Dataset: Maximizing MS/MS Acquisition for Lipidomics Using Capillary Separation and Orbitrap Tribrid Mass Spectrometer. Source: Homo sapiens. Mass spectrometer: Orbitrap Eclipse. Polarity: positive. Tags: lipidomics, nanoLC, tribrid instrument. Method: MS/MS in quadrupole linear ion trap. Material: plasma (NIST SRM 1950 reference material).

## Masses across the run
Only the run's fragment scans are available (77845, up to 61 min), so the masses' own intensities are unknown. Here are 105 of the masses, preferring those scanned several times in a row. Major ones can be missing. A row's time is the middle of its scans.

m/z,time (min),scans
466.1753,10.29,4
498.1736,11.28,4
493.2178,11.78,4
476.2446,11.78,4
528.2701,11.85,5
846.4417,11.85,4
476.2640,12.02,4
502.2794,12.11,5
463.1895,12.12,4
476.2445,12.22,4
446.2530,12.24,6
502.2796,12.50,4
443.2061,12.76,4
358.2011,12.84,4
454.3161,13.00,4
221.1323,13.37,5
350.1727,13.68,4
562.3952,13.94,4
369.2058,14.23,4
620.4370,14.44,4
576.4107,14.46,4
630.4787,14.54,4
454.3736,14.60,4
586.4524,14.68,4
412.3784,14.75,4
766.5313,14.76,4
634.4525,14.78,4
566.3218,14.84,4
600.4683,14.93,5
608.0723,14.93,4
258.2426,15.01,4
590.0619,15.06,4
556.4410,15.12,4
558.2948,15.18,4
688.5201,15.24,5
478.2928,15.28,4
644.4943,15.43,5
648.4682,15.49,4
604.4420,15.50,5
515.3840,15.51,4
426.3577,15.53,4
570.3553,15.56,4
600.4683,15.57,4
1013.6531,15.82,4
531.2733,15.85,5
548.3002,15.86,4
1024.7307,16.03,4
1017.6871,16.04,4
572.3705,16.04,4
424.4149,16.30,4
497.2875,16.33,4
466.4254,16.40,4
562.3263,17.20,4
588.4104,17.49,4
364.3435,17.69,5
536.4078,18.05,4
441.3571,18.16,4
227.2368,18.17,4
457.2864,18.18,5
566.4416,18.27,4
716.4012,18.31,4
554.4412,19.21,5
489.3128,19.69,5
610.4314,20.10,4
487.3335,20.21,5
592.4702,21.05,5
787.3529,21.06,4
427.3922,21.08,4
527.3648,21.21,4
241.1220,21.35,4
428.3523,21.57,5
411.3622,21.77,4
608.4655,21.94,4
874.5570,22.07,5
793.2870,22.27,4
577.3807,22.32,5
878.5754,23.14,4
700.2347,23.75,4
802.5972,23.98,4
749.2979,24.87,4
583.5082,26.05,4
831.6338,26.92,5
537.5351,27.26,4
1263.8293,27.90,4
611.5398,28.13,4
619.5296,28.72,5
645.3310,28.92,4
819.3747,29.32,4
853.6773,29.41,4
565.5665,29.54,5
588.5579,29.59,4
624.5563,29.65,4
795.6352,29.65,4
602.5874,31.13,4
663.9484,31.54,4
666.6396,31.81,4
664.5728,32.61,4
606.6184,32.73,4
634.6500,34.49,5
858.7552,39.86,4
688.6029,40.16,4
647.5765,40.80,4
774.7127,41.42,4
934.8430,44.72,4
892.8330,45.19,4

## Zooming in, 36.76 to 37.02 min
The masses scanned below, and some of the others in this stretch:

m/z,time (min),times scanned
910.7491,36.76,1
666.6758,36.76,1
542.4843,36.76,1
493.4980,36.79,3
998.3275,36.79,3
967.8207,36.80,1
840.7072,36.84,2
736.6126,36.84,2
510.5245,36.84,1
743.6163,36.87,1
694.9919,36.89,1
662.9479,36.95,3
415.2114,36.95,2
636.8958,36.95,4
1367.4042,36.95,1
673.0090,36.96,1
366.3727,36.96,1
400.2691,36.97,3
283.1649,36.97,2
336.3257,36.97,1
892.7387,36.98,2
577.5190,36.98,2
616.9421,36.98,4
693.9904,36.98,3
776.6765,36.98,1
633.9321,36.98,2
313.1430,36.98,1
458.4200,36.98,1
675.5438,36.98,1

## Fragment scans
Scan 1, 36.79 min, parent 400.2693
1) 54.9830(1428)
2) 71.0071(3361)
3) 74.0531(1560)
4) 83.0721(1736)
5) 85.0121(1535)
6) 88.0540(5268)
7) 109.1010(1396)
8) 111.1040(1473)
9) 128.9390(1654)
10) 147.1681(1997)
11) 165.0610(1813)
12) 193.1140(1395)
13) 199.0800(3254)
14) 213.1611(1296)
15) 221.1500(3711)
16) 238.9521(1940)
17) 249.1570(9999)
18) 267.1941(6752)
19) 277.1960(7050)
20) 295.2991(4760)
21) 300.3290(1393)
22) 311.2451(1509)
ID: The ion is C21H38NO6+. Much of the strong signal is not assigned to this ion.

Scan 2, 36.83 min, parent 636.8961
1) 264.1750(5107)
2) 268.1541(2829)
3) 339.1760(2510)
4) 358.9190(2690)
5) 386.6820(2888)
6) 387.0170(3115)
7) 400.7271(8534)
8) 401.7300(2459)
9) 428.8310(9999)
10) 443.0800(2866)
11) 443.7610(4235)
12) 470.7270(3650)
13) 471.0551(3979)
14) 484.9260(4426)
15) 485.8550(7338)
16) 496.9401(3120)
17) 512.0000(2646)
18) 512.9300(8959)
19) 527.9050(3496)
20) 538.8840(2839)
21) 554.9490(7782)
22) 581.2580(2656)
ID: Likely inorganic or metal-containing ion.

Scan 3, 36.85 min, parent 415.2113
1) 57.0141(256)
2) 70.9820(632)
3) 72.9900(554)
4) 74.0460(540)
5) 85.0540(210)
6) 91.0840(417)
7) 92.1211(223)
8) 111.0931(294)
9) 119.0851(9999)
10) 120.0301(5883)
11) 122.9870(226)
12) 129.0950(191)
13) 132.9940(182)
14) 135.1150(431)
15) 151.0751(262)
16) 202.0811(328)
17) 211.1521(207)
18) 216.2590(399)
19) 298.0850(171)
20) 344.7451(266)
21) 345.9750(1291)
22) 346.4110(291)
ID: Tentative composition C24H31O6+.
Possible structures (probability):
  Schizandrin, COc1cc2c(c(OC)c1OC)-c1c(cc(OC)c(OC)c1OC)CC(C)(O)C(C)C2 as [M+H-H2O]+: 0.20
  Dimethyldibenzylidene sorbitol, Cc1ccc(C2OC3COC(c4ccc(C)c(C)c4)OC3C(C(O)CO)O2)cc1C as [M+H]+: 0.04
  something else: 0.76

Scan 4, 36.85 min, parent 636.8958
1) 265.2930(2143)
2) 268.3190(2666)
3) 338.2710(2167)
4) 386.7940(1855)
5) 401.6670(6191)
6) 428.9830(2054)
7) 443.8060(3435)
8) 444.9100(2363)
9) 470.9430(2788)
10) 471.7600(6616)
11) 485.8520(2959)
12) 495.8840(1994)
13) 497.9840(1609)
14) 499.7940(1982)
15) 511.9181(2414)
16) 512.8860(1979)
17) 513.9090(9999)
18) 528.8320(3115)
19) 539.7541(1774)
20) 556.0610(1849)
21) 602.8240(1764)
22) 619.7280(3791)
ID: Likely inorganic or metal-containing ion.

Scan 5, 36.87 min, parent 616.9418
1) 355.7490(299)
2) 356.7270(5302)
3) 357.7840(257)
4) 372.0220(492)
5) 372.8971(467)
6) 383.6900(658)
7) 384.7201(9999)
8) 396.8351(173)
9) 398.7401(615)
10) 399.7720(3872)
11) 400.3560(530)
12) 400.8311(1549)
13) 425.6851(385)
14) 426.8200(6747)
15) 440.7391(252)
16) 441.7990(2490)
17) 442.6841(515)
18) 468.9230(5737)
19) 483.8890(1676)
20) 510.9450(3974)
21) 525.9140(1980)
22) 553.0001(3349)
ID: Likely inorganic or metal-containing ion.

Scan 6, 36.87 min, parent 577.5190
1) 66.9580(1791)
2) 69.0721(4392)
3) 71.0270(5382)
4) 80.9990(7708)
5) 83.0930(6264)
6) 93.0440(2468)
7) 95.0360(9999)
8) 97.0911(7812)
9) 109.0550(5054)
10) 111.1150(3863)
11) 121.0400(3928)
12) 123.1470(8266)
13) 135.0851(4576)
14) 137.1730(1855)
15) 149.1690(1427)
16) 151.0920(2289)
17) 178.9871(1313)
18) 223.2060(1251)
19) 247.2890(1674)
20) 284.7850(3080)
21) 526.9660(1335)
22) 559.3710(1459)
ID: No confident match or formula.

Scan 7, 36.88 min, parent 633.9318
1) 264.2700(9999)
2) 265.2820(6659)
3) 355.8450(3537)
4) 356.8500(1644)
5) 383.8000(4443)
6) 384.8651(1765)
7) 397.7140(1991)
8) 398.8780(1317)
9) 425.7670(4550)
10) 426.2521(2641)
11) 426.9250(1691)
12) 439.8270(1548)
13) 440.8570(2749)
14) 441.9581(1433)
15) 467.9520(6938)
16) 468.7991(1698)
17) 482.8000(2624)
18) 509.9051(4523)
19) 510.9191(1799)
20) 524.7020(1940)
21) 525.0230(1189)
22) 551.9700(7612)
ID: Likely inorganic or metal-containing ion.

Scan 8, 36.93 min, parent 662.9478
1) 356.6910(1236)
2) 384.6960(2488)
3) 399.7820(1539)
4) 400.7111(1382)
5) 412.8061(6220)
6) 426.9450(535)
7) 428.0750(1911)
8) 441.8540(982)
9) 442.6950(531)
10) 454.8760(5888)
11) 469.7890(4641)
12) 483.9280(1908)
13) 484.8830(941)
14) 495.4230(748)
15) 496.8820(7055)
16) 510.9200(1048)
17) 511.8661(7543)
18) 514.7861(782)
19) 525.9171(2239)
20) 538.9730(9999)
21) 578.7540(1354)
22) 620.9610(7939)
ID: Likely inorganic or metal-containing ion.

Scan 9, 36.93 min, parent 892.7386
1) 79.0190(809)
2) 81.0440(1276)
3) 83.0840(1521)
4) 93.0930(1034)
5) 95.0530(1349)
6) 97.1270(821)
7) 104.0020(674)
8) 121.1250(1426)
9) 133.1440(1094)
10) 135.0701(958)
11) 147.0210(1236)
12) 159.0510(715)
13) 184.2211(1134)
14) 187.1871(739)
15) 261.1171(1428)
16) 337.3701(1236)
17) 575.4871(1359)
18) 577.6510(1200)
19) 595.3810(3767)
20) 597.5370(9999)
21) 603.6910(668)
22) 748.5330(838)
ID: Tentative composition C57H98NO6+.

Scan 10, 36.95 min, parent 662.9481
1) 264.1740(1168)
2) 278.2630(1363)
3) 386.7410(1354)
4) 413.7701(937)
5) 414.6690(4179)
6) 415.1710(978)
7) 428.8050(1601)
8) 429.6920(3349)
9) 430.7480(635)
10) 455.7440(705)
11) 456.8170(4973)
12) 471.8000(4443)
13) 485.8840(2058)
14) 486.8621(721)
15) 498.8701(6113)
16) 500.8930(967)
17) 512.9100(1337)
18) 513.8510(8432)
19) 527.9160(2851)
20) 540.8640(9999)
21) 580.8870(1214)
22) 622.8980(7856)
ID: Likely inorganic or metal-containing ion.

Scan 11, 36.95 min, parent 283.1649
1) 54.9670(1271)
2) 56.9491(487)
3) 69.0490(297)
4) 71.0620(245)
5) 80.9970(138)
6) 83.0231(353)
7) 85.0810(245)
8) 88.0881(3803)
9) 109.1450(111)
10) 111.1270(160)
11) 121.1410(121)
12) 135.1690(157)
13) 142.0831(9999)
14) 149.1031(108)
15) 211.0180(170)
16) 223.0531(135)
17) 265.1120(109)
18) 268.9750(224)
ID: Tentative composition C14H23N2O4+. A better scan would help confirm this. Much of the strong signal is not assigned to this ion.

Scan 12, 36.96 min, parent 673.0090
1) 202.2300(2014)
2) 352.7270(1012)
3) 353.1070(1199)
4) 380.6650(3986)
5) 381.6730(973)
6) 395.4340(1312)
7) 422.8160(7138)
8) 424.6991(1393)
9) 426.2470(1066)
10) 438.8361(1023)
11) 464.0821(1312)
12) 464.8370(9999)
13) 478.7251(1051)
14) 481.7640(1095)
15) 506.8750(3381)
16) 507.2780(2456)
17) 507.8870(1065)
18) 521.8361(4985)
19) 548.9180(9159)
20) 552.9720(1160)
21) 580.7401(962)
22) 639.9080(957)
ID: Likely inorganic or metal-containing ion.

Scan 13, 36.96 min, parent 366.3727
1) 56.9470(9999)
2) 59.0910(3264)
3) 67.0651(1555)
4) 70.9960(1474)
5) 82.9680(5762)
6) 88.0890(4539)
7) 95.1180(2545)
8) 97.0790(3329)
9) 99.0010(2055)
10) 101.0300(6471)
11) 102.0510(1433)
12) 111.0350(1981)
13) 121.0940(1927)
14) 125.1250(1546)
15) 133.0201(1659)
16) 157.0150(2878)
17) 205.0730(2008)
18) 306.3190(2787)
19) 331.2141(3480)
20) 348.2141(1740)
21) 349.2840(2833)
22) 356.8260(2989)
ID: Not annotated.

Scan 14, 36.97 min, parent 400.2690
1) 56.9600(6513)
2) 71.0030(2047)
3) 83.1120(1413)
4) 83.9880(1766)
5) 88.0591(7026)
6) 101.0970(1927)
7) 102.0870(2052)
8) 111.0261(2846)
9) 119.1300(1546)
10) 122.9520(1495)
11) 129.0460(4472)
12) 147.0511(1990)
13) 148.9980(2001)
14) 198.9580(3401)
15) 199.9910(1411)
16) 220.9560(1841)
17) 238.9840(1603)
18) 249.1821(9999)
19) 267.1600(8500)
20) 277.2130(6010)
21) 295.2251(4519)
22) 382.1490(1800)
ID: Tentative composition C21H38NO6+. Much of the strong signal is not assigned to this ion.

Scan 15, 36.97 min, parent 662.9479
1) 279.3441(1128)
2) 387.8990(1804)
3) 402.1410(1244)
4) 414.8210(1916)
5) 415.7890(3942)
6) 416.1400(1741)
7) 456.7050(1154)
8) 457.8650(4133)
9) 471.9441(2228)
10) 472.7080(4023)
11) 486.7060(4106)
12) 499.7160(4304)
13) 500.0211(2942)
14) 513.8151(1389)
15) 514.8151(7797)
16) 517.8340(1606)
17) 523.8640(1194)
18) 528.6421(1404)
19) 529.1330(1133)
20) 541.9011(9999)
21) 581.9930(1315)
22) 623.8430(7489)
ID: Likely inorganic or metal-containing ion.

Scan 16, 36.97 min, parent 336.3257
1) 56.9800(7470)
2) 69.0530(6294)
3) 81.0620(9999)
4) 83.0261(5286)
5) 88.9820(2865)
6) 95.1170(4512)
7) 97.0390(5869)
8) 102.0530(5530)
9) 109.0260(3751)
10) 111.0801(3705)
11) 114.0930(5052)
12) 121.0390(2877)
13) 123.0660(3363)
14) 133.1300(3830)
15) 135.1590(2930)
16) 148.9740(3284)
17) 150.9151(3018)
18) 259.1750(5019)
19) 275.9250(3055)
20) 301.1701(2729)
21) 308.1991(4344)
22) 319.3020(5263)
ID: Not annotated.

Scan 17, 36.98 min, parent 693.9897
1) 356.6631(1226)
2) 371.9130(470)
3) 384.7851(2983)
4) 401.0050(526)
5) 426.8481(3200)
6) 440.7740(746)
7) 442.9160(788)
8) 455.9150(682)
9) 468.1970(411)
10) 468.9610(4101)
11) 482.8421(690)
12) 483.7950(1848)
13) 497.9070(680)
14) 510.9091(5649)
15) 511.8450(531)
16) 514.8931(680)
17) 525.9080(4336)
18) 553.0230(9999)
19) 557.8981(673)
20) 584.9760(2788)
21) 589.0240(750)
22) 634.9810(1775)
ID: Likely inorganic or metal-containing ion.

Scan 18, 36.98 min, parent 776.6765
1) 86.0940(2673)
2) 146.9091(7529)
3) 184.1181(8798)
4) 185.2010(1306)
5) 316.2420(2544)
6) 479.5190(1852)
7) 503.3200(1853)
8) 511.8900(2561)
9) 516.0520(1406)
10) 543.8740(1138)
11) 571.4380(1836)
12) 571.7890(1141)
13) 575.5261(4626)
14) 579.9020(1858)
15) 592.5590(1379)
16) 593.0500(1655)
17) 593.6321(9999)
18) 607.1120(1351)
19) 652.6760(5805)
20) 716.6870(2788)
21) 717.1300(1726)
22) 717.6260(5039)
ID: Tentative composition C48H90NO6+.

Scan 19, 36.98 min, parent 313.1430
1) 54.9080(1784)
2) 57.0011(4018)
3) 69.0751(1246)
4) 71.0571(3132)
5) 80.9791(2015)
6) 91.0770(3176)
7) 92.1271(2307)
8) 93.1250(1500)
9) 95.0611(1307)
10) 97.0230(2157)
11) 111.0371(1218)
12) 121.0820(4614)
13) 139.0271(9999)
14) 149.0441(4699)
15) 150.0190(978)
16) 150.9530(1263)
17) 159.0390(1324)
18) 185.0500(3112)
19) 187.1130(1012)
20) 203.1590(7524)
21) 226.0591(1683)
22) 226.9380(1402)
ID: No confident match or formula.

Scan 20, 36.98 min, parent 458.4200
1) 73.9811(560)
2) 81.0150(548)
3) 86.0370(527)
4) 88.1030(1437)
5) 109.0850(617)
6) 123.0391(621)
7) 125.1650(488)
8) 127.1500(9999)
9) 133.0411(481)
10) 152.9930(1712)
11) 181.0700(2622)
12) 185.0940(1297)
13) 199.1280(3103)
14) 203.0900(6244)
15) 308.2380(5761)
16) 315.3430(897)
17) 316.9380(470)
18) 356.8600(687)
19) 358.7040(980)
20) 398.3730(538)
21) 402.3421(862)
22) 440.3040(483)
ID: Tentative composition C27H56NO4+. A better scan would help confirm this. Much of the strong signal is not assigned to this ion.

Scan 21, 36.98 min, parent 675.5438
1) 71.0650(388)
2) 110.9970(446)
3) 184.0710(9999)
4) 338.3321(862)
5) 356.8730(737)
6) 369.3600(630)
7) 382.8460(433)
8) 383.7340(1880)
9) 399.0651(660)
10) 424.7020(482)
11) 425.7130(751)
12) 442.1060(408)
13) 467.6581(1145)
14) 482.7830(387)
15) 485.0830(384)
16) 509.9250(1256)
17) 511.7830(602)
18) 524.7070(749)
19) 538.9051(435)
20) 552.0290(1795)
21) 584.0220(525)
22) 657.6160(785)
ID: The ion is C37H76N2O6P+. Much of the strong signal is not assigned to this ion.

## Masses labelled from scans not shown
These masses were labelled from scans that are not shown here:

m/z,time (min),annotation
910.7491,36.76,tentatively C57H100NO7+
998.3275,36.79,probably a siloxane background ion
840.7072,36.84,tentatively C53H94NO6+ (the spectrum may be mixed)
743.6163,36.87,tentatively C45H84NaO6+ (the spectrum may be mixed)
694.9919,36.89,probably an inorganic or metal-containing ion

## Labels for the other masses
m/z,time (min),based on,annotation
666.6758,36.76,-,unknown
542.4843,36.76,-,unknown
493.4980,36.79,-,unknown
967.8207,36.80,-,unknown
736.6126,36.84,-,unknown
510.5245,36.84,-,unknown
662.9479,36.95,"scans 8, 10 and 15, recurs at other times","probably an inorganic or metal-containing ion (perhaps background, or a peak's tail)"
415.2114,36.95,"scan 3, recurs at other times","tentatively C24H31O6+ (perhaps background, or a peak's tail)"
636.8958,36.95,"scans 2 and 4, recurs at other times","probably an inorganic or metal-containing ion (perhaps background, or a peak's tail)"
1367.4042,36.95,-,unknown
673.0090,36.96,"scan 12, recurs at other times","probably an inorganic or metal-containing ion (perhaps background, or a peak's tail)"
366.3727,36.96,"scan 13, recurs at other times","unknown (perhaps background, or a peak's tail)"
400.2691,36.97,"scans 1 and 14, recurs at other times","probably C21H38NO6+ (the spectrum may be mixed) (perhaps background, or a peak's tail)"
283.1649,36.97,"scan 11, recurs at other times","tentatively C14H23N2O4+ (the spectrum may be mixed) (perhaps background, or a peak's tail)"
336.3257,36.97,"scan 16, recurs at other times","unknown (perhaps background, or a peak's tail)"
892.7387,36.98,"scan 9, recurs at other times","tentatively C57H98NO6+ (perhaps background, or a peak's tail)"
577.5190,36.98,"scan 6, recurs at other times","unknown (perhaps background, or a peak's tail)"
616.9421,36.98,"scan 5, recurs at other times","probably an inorganic or metal-containing ion (perhaps background, or a peak's tail)"
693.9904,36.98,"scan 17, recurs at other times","probably an inorganic or metal-containing ion (perhaps background, or a peak's tail)"
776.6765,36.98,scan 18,tentatively C48H90NO6+
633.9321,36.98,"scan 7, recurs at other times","probably an inorganic or metal-containing ion (perhaps background, or a peak's tail)"
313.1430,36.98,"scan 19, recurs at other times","unknown (perhaps background, or a peak's tail)"
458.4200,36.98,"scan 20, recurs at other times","tentatively C27H56NO4+ (the spectrum may be mixed) (perhaps background, or a peak's tail)"
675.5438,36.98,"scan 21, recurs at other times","probably C37H76N2O6P+ (the spectrum may be mixed) (perhaps background, or a peak's tail)"